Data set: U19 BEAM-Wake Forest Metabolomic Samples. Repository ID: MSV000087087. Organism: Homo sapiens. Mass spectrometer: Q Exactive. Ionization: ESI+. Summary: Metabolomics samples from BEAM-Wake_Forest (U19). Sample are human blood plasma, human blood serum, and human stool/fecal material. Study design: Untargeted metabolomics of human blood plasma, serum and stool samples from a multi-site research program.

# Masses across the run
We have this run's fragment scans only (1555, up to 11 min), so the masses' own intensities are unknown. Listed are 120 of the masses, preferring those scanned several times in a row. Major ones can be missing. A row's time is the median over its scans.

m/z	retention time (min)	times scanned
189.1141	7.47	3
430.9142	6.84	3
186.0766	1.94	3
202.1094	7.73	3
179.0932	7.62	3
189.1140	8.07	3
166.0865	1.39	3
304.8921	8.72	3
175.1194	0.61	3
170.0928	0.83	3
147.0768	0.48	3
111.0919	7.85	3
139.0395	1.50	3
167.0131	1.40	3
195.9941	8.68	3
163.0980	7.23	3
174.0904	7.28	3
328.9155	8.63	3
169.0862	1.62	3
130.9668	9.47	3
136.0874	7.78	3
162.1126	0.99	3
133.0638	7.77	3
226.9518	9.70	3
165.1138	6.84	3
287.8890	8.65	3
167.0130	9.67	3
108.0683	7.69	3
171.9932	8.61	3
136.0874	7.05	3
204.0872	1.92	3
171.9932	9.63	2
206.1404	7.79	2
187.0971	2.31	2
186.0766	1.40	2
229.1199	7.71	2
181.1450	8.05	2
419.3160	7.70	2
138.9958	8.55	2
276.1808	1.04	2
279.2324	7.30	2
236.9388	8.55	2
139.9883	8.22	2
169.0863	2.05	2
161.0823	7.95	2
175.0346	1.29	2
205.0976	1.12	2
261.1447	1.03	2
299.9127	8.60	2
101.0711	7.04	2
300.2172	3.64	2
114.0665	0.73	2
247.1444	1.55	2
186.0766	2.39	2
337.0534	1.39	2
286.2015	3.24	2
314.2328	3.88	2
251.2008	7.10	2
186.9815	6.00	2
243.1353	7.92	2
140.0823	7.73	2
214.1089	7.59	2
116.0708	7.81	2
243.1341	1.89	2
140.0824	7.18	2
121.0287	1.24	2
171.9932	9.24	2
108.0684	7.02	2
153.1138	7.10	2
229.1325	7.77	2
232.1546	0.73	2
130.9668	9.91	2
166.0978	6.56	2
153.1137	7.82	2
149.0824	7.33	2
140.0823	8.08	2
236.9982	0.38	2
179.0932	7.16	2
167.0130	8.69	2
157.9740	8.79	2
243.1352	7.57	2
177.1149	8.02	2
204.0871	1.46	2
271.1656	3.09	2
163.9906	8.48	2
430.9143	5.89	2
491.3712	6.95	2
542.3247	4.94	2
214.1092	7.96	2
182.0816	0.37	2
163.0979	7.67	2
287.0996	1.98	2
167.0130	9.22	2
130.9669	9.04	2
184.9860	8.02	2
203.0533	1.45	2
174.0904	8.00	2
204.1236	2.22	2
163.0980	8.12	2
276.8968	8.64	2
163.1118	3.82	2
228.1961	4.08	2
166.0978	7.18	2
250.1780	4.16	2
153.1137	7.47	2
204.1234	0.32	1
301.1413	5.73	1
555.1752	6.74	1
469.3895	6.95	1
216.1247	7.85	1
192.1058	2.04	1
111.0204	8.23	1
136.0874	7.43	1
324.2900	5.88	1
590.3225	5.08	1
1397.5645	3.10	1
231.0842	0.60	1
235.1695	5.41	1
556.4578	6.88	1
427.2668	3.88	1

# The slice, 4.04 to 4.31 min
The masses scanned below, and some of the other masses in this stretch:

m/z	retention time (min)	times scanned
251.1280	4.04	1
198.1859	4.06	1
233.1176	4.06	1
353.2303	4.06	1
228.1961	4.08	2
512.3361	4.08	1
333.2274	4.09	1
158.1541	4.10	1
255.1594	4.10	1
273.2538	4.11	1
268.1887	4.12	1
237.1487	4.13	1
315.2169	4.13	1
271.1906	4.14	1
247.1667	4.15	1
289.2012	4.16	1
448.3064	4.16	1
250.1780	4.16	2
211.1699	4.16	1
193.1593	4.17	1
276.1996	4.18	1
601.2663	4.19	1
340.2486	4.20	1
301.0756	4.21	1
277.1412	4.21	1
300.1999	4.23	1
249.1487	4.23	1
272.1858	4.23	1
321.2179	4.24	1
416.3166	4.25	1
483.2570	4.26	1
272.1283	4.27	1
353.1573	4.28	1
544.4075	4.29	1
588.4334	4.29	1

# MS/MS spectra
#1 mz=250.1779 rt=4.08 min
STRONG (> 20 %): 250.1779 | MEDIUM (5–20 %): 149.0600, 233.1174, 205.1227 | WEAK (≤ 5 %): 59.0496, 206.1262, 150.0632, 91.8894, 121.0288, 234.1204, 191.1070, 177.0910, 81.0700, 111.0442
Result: The ion is C13H25NNaO2+. This ion alone may not settle the call.

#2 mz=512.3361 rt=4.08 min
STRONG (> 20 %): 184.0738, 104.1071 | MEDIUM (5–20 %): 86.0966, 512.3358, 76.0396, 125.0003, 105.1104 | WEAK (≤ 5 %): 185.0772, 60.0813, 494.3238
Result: Tentatively the lipid LPC 16:0;O (C24H50NO8P, [M+H]+).
Peak assignments: 76.0396 = C2H6NO2+; 86.0966 = C5H12N+; 104.1071 = C5H14NO+; 125.0003 = C2H6O4P+; 184.0738 = C5H15NO4P+; 512.3358 = C24H51NO8P+ (precursor)

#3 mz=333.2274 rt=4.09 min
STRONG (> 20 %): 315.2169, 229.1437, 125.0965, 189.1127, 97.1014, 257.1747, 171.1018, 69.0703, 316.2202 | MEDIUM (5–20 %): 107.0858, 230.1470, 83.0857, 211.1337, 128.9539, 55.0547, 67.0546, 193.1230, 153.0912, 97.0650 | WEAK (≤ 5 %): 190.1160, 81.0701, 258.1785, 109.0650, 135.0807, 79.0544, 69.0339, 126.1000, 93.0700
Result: C17H33O6+; most likely C17H32O6 as [M+H]+. No structure assigned. Class: Fatty Acyls.
Peak assignments: 55.0547 = C4H7+; 67.0546 = C5H7+; 69.0339 = C4H5O+; 69.0703 = C5H9+; 79.0544 = C6H7+; 81.0701 = C6H9+; 83.0857 = C6H11+; 97.0650 = C6H9O+; 97.1014 = C7H13+; 107.0858 = C8H11+; 109.0650 = C7H9O+; 125.0965 = C8H13O+; 135.0807 = C9H11O+; 153.0912 = C9H13O2+; 171.1018 = C9H15O3+; 189.1127 = C9H17O4+; 229.1437 = C12H21O4+; 257.1747 = C14H25O4+ loss of C3H8O2; 315.2169 = C17H31O5+ loss of H2O

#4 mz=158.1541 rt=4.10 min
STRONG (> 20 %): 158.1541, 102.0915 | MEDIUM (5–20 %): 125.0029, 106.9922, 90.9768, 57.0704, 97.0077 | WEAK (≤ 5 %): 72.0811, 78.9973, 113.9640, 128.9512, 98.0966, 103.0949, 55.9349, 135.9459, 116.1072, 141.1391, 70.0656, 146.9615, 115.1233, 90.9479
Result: The ion is C9H20NO+.

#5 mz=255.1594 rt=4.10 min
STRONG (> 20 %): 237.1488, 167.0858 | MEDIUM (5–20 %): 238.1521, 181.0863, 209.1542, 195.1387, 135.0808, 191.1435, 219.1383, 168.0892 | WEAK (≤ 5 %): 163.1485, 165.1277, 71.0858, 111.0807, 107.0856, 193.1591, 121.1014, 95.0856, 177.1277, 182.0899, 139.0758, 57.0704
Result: C14H23O4+; most likely C14H22O4 as [M+H]+. No structure assigned.
Peak assignments: 135.0808 = C9H11O+; 167.0858 = C13H11+; 181.0863 = C10H13O3+ loss of C4H10O; 191.1435 = C13H19O+ loss of CH2O2 + H2O; 195.1387 = C12H19O2+ loss of C2H4O2; 209.1542 = C13H21O2+ loss of CH2O2; 219.1383 = C14H19O2+ loss of 2 H2O; 237.1488 = C14H21O3+ loss of H2O

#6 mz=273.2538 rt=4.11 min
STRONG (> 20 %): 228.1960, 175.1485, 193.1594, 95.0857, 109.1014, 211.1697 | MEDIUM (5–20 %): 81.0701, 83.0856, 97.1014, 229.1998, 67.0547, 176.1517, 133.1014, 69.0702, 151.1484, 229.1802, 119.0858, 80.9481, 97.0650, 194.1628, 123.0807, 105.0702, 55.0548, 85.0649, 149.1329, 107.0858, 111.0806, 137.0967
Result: Tentative composition C15H33N2O2+. This spectrum alone may not be enough to confirm it.
Peak assignments: 55.0548 = C4H7+; 67.0547 = C5H7+; 69.0702 = C5H9+; 81.0701 = C6H9+; 83.0856 = C6H11+; 85.0649 = C5H9O+; 95.0857 = C7H11+; 97.0650 = C6H9O+; 97.1014 = C7H13+; 105.0702 = C8H9+; 107.0858 = C8H11+; 109.1014 = C8H13+; 111.0806 = C7H11O+; 119.0858 = C9H11+; 123.0807 = C8H11O+; 133.1014 = C10H13+; 137.0967 = C9H13O+; 149.1329 = C11H17+; 228.1960 = C13H26NO2+ loss of C2H7N

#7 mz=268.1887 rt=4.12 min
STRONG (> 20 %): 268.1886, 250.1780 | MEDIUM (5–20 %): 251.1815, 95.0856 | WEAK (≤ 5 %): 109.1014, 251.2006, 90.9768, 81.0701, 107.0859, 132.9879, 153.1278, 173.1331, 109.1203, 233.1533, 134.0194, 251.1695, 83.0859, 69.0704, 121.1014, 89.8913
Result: Neutral losses: H2O to 250.1780. Tentative formulas, best first: C13H27NNaO3+ 0.17.

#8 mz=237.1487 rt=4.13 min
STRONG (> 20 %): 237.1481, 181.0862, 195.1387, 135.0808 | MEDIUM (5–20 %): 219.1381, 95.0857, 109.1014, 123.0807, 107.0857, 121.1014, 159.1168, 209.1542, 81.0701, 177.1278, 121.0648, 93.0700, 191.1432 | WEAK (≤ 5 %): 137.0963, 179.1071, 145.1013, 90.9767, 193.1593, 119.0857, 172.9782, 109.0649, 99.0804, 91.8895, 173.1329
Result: Comes out with scan 5, and together they fit one molecule, C14H22O4, as [M+H]+ there and [M+H-H2O]+ here. That would make the ion C14H21O3+.
Peak assignments: 81.0701 = C6H9+; 93.0700 = C7H9+; 95.0857 = C7H11+; 99.0804 = C6H11O+; 107.0857 = C8H11+; 109.0649 = C7H9O+; 109.1014 = C8H13+; 119.0857 = C9H11+; 121.0648 = C8H9O+; 121.1014 = C9H13+; 123.0807 = C8H11O+; 135.0808 = C9H11O+; 137.0963 = C9H13O+; 145.1013 = C11H13+ loss of C3H8O3; 159.1168 = C12H15+ loss of C2H6O3; 173.1329 = C13H17+ loss of CH2O2 + H2O; 177.1278 = C12H17O+ loss of C2H4O2; 179.1071 = C11H15O2+ loss of C3H6O; 181.0862 = C10H13O3+ loss of C4H8; 191.1432 = C13H19O+ loss of CH2O2; 193.1593 = C13H21O+ loss of CO2; 195.1387 = C12H19O2+ loss of C2H2O; 209.1542 = C13H21O2+ loss of CO; 219.1381 = C14H19O2+ loss of H2O; 237.1481 = C14H21O3+ (precursor)

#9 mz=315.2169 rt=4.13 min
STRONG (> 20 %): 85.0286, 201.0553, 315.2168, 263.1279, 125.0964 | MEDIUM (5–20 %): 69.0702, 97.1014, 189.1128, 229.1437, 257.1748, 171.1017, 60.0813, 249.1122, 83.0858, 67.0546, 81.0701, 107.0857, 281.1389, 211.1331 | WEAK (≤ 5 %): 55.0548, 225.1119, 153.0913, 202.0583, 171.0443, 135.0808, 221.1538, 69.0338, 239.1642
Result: Elutes with scan 3, and together they fit one molecule, C17H32O6, as [M+H]+ there and [M+H-H2O]+ here. So this ion is probably C17H31O5+.
Peak assignments: 55.0548 = C4H7+; 67.0546 = C5H7+; 69.0702 = C5H9+; 81.0701 = C6H9+; 83.0858 = C6H11+; 85.0286 = C4H5O2+; 97.1014 = C7H13+; 107.0857 = C8H11+; 125.0964 = C8H13O+; 153.0913 = C9H13O2+; 171.1017 = C9H15O3+; 189.1128 = C9H17O4+; 211.1331 = C12H19O3+; 229.1437 = C12H21O4+ loss of C5H10O; 257.1748 = C14H25O4+ loss of C3H6O; 315.2168 = C17H31O5+ (precursor)

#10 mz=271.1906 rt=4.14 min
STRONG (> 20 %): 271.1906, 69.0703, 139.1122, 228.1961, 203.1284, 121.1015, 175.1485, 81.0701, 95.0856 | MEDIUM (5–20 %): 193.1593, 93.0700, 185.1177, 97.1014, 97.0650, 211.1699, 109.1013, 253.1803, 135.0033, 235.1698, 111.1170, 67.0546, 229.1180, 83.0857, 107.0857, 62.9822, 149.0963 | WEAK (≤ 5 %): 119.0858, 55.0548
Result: C15H27O4+; most likely C15H26O4 as [M+H]+. No structure assigned.
Peak assignments: 55.0548 = C4H7+; 67.0546 = C5H7+; 69.0703 = C5H9+; 81.0701 = C6H9+; 83.0857 = C6H11+; 93.0700 = C7H9+; 95.0856 = C7H11+; 97.0650 = C6H9O+; 97.1014 = C7H13+; 107.0857 = C8H11+; 109.1013 = C8H13+; 111.1170 = C8H15+; 119.0858 = C9H11+; 121.1015 = C9H13+; 139.1122 = C9H15O+; 149.0963 = C10H13O+; 175.1485 = C13H19+; 185.1177 = C10H17O3+ loss of C5H10O; 193.1593 = C13H21O+ loss of C2H6O3; 203.1284 = C10H19O4+ loss of C5H8; 211.1699 = C13H23O2+ loss of C2H4O2; 235.1698 = C15H23O2+ loss of 2 H2O; 253.1803 = C15H25O3+ loss of H2O; 271.1906 = C15H27O4+ (precursor)
Possible structures for C15H26O4 [M+H]+ (probability): 3,3-dimethyl-1,5-dioxacyclopentadecane-6,15-dione, CC1(C)COC(=O)CCCCCCCCC(=O)OC1: 0.33; 1,7-dioxacycloheptadecane-8,17-dione, O=C1CCCCCCCCC(=O)OCCCCCO1: 0.07; 2-propyl-1,4-dioxacyclotetradecane-5,14-dione, CCCC1COC(=O)CCCCCCCCC(=O)O1: 0.06; something else: 0.54

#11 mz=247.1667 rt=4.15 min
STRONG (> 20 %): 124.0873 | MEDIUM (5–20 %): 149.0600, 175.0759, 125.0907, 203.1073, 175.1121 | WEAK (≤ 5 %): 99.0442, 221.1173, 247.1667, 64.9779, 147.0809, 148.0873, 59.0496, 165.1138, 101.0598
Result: The ion is C12H19N6+. A better scan would help confirm this.
Peak assignments: 124.0873 = C6H10N3+; 247.1667 = C12H19N6+ (precursor)

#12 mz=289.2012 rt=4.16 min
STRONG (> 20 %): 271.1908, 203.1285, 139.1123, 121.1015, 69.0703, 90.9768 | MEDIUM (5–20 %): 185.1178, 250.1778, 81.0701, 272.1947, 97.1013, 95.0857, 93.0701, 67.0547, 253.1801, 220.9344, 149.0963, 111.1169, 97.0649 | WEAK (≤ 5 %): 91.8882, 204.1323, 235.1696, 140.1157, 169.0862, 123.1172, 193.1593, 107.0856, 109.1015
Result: C15H29O5+; most likely C15H28O5 as [M+H]+. No structure assigned.
Peak assignments: 67.0547 = C5H7+; 69.0703 = C5H9+; 81.0701 = C6H9+; 93.0701 = C7H9+; 95.0857 = C7H11+; 97.0649 = C6H9O+; 97.1013 = C7H13+; 111.1169 = C8H15+; 121.1015 = C9H13+; 139.1123 = C9H15O+; 149.0963 = C10H13O+; 185.1178 = C10H17O3+; 203.1285 = C10H19O4+ loss of C5H10O; 235.1696 = C15H23O2+ loss of 3 H2O; 253.1801 = C15H25O3+ loss of 2 H2O; 271.1908 = C15H27O4+ loss of H2O
Possible structures for C15H28O5 [M+H]+ (probability): neopentyl glycol sebacate, CC(C)(CO)COC(=O)CCCCCCCCC(=O)O: 0.49; something else: 0.51

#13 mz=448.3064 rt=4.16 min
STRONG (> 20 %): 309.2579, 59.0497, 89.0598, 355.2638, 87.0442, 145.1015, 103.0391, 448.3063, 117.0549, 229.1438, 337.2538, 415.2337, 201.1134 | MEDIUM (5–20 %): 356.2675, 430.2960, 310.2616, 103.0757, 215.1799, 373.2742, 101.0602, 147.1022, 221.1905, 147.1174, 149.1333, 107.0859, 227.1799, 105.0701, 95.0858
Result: The ion is C26H42NO5+. Class: Steroids and steroid derivatives.
Peak assignments: 59.0497 = C3H7O+; 87.0442 = C4H7O2+; 95.0858 = C7H11+; 101.0602 = C5H9O2+; 103.0391 = C4H7O3+; 103.0757 = C5H11O2+; 105.0701 = C8H9+; 107.0859 = C8H11+; 117.0549 = C5H9O3+; 145.1015 = C11H13+; 147.1022 = C7H15O3+; 147.1174 = C11H15+; 149.1333 = C11H17+; 201.1134 = C10H17O4+; 215.1799 = C16H23+; 221.1905 = C15H25O+; 227.1799 = C17H23+; 229.1438 = C12H21O4+; 309.2579 = C23H33+; 337.2538 = C24H33O+; 355.2638 = C24H35O2+ loss of C2H7NO3; 373.2742 = C24H37O3+ loss of C2H5NO2; 430.2960 = C26H40NO4+ loss of H2O; 448.3063 = C26H42NO5+ (precursor)

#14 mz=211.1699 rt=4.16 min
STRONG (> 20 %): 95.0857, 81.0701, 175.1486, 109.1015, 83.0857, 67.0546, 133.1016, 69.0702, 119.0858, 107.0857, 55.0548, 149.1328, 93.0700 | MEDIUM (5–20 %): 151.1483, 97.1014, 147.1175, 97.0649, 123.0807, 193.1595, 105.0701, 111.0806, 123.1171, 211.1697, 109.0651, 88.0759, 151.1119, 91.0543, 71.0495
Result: Probably FA 13:1;O, C13H24O3, as [M+H-H2O]+.
Peak assignments: 55.0548 = C4H7+; 67.0546 = C5H7+; 69.0702 = C5H9+; 71.0495 = C4H7O+; 81.0701 = C6H9+; 83.0857 = C6H11+; 91.0543 = C7H7+; 93.0700 = C7H9+; 95.0857 = C7H11+; 97.0649 = C6H9O+; 97.1014 = C7H13+; 105.0701 = C8H9+; 107.0857 = C8H11+; 109.0651 = C7H9O+; 109.1015 = C8H13+; 111.0806 = C7H11O+; 123.0807 = C8H11O+ loss of C5H12O; 123.1171 = C9H15+ loss of C4H8O2; 133.1016 = C10H13+; 147.1175 = C11H15+; 149.1328 = C11H17+ loss of C2H6O2; 151.1119 = C10H15O+ loss of C3H8O; 151.1483 = C11H19+ loss of C2H4O2; 175.1486 = C13H19+ loss of 2 H2O; 193.1595 = C13H21O+ loss of H2O; 211.1697 = C13H23O2+ (precursor)

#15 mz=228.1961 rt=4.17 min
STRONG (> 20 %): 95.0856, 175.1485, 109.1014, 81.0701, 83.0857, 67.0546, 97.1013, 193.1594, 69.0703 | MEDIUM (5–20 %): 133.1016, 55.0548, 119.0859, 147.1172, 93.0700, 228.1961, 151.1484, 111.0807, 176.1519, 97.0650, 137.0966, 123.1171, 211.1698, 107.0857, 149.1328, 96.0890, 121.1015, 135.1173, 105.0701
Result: The ion is C13H26NO2+. Class: Fatty Acyls.
Peak assignments: 55.0548 = C4H7+; 67.0546 = C5H7+; 69.0703 = C5H9+; 81.0701 = C6H9+; 83.0857 = C6H11+; 93.0700 = C7H9+; 95.0856 = C7H11+; 97.0650 = C6H9O+; 97.1013 = C7H13+; 105.0701 = C8H9+; 107.0857 = C8H11+; 109.1014 = C8H13+; 111.0807 = C7H11O+; 119.0859 = C9H11+; 121.1015 = C9H13+; 123.1171 = C9H15+; 133.1016 = C10H13+; 135.1173 = C10H15+; 147.1172 = C11H15+; 149.1328 = C11H17+; 151.1484 = C11H19+ loss of C2H7NO2; 175.1485 = C13H19+ loss of 2 H2O + NH3; 193.1594 = C13H21O+ loss of H2O + NH3; 211.1698 = C13H23O2+ loss of NH3; 228.1961 = C13H26NO2+ (precursor)

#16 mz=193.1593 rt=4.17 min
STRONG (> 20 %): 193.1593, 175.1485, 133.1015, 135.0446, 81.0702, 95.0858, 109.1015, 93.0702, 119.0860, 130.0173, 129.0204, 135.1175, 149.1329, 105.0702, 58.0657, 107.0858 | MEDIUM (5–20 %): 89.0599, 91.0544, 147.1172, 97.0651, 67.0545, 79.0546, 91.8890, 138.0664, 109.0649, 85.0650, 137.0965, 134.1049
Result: Comes out with scan 14, and the two masses fit one molecule, C13H24O3, as [M+H-H2O]+ there and [M+H-2H2O]+ here. So this ion is probably C13H21O+.
Peak assignments: 67.0545 = C5H7+; 79.0546 = C6H7+; 81.0702 = C6H9+; 85.0650 = C5H9O+; 91.0544 = C7H7+; 93.0702 = C7H9+; 95.0858 = C7H11+ loss of C6H10O; 97.0651 = C6H9O+ loss of C7H12; 105.0702 = C8H9+ loss of C5H12O; 107.0858 = C8H11+ loss of C5H10O; 109.0649 = C7H9O+ loss of C6H12; 109.1015 = C8H13+ loss of C5H8O; 119.0860 = C9H11+ loss of C4H10O; 133.1015 = C10H13+ loss of C3H8O; 135.1175 = C10H15+ loss of C3H6O; 137.0965 = C9H13O+ loss of C4H8; 147.1172 = C11H15+ loss of C2H6O; 149.1329 = C11H17+ loss of C2H4O; 175.1485 = C13H19+ loss of H2O; 193.1593 = C13H21O+ (precursor)

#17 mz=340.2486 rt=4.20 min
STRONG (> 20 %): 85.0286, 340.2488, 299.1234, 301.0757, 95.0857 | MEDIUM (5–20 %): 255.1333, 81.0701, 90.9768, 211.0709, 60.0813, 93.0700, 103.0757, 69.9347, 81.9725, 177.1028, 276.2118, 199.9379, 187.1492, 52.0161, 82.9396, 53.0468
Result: The ion is C19H34NO4+. Class: Fatty Acyls.
Peak assignments: 60.0813 = C3H10N+; 81.0701 = C6H9+; 85.0286 = C4H5O2+; 93.0700 = C7H9+; 95.0857 = C7H11+; 103.0757 = C5H11O2+; 340.2488 = C19H34NO4+ (precursor)

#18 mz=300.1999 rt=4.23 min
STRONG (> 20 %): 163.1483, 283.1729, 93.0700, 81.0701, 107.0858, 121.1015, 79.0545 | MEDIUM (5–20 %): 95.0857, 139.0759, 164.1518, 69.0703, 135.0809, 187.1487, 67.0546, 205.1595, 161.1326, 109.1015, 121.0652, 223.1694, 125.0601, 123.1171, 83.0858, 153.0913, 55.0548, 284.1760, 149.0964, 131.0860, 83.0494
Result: The ion is C16H30NO2S+.
Peak assignments: 55.0548 = C4H7+; 67.0546 = C5H7+; 69.0703 = C5H9+; 79.0545 = C6H7+; 81.0701 = C6H9+; 83.0494 = C5H7O+; 83.0858 = C6H11+; 93.0700 = C7H9+; 95.0857 = C7H11+; 107.0858 = C8H11+; 109.1015 = C8H13+; 121.0652 = C8H9O+; 121.1015 = C9H13+; 123.1171 = C9H15+; 125.0601 = C7H9O2+; 131.0860 = C10H11+; 135.0809 = C9H11O+; 139.0759 = C8H11O2+; 149.0964 = C10H13O+; 153.0913 = C9H13O2+; 161.1326 = C12H17+; 163.1483 = C12H19+; 187.1487 = C14H19+; 205.1595 = C14H21O+; 223.1694 = C14H23O2+ loss of C2H7NS; 283.1729 = C16H27O2S+ loss of NH3

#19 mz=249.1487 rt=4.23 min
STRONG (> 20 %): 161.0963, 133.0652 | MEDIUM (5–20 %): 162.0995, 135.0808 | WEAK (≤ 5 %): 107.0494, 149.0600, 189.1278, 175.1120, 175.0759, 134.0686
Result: The ion is C15H21O3+.
Peak assignments: 107.0494 = C7H7O+; 133.0652 = C9H9O+; 135.0808 = C9H11O+; 161.0963 = C11H13O+ loss of C4H8O2

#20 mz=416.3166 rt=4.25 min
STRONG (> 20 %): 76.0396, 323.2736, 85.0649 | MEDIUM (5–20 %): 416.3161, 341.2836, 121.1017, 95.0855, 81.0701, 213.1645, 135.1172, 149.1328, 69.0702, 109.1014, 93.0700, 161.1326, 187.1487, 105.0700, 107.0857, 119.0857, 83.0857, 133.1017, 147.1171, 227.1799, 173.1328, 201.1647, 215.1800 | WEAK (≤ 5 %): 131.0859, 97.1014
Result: The ion is C26H42NO3+. Class: Steroids and steroid derivatives.
Peak assignments: 69.0702 = C5H9+; 76.0396 = C2H6NO2+; 81.0701 = C6H9+; 83.0857 = C6H11+; 85.0649 = C5H9O+; 93.0700 = C7H9+; 95.0855 = C7H11+; 97.1014 = C7H13+; 105.0700 = C8H9+; 107.0857 = C8H11+; 109.1014 = C8H13+; 119.0857 = C9H11+; 121.1017 = C9H13+; 131.0859 = C10H11+; 133.1017 = C10H13+; 135.1172 = C10H15+; 147.1171 = C11H15+; 149.1328 = C11H17+; 161.1326 = C12H17+; 173.1328 = C13H17+; 187.1487 = C14H19+; 201.1647 = C15H21+; 213.1645 = C16H21+; 215.1800 = C16H23+; 227.1799 = C17H23+; 323.2736 = C24H35+ loss of C2H7NO3; 416.3161 = C26H42NO3+ (precursor)

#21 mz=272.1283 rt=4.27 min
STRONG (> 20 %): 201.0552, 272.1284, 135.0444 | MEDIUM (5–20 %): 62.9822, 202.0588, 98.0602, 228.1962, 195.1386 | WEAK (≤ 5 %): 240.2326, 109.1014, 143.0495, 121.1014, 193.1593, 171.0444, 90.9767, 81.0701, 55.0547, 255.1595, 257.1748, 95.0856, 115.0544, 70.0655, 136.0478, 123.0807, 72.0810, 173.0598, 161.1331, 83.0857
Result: The ion is C16H18NO3+.
Peak assignments: 98.0602 = C5H8NO+; 109.1014 = C8H13+; 121.1014 = C9H13+; 135.0444 = C8H7O2+; 143.0495 = C10H7O+; 171.0444 = C11H7O2+; 201.0552 = C12H9O3+ loss of C4H9N; 272.1284 = C16H18NO3+ (precursor)

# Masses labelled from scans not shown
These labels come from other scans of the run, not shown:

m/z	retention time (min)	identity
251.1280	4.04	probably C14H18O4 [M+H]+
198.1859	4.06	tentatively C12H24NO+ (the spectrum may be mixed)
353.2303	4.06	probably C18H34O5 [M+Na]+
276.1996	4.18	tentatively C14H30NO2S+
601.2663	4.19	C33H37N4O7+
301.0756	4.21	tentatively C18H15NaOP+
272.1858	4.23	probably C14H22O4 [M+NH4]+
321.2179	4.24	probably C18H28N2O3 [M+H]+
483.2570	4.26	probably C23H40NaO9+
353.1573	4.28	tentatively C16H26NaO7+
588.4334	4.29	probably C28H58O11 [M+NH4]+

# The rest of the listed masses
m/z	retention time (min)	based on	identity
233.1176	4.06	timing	probably [M+H-H2O]+ of the molecule that gives 251.1280 (C14H18O4)
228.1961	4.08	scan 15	C13H26NO2+
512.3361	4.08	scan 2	tentatively LPC 16:0;O, C24H50NO8P [M+H]+
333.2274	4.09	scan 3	probably C17H32O6 [M+H]+
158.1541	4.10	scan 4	probably C9H20NO+
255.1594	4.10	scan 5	probably C14H22O4 [M+H]+
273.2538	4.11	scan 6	tentatively C15H33N2O2+
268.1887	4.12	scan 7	not assigned
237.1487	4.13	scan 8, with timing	probably [M+H-H2O]+ of the molecule that gives 255.1594 (C14H22O4)
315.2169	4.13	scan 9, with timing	probably [M+H-H2O]+ of the molecule that gives 333.2274 (C17H32O6)
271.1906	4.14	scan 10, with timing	probably [M+H-H2O]+ of the molecule that gives 289.2012 (C15H28O5)
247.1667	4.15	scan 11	probably C12H19N6+
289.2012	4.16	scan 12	probably C15H28O5 [M+H]+
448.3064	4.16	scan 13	C26H42NO5+
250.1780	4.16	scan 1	probably C13H25NNaO2+
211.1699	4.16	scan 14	likely FA 13:1;O, C13H24O3 [M+H-H2O]+
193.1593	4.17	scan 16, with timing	probably [M+H-2H2O]+ of the molecule that gives 211.1699 (likely FA 13:1;O)
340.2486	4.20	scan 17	C19H34NO4+
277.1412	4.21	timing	probably [M+Na]+ of the molecule that gives 272.1858 (C14H22O4)
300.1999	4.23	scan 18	C16H30NO2S+
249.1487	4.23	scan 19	C15H21O3+
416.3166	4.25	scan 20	C26H42NO3+
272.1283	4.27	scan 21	C16H18NO3+
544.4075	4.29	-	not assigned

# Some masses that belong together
- At 4.04 min, 2 masses probably come from one molecule, C14H18O4: 251.1280 [M+H]+ and 233.1176 [M+H-H2O]+.
- At 4.09 min, 2 masses probably come from one molecule, C17H32O6: 333.2274 [M+H]+ and 315.2169 [M+H-H2O]+.
- At 4.10 min, 2 masses probably come from one molecule, C14H22O4: 255.1594 [M+H]+ and 237.1487 [M+H-H2O]+.
- At 4.16 min, 2 masses probably come from one molecule, C15H28O5: 289.2012 [M+H]+ and 271.1906 [M+H-H2O]+.
- At 4.16 min, 2 masses probably come from one molecule, likely FA 13:1;O (C13H24O3): 211.1699 [M+H-H2O]+ and 193.1593 [M+H-2H2O]+.
- At 4.23 min, 2 masses probably come from one molecule, C14H22O4: 272.1858 [M+NH4]+ and 277.1412 [M+Na]+.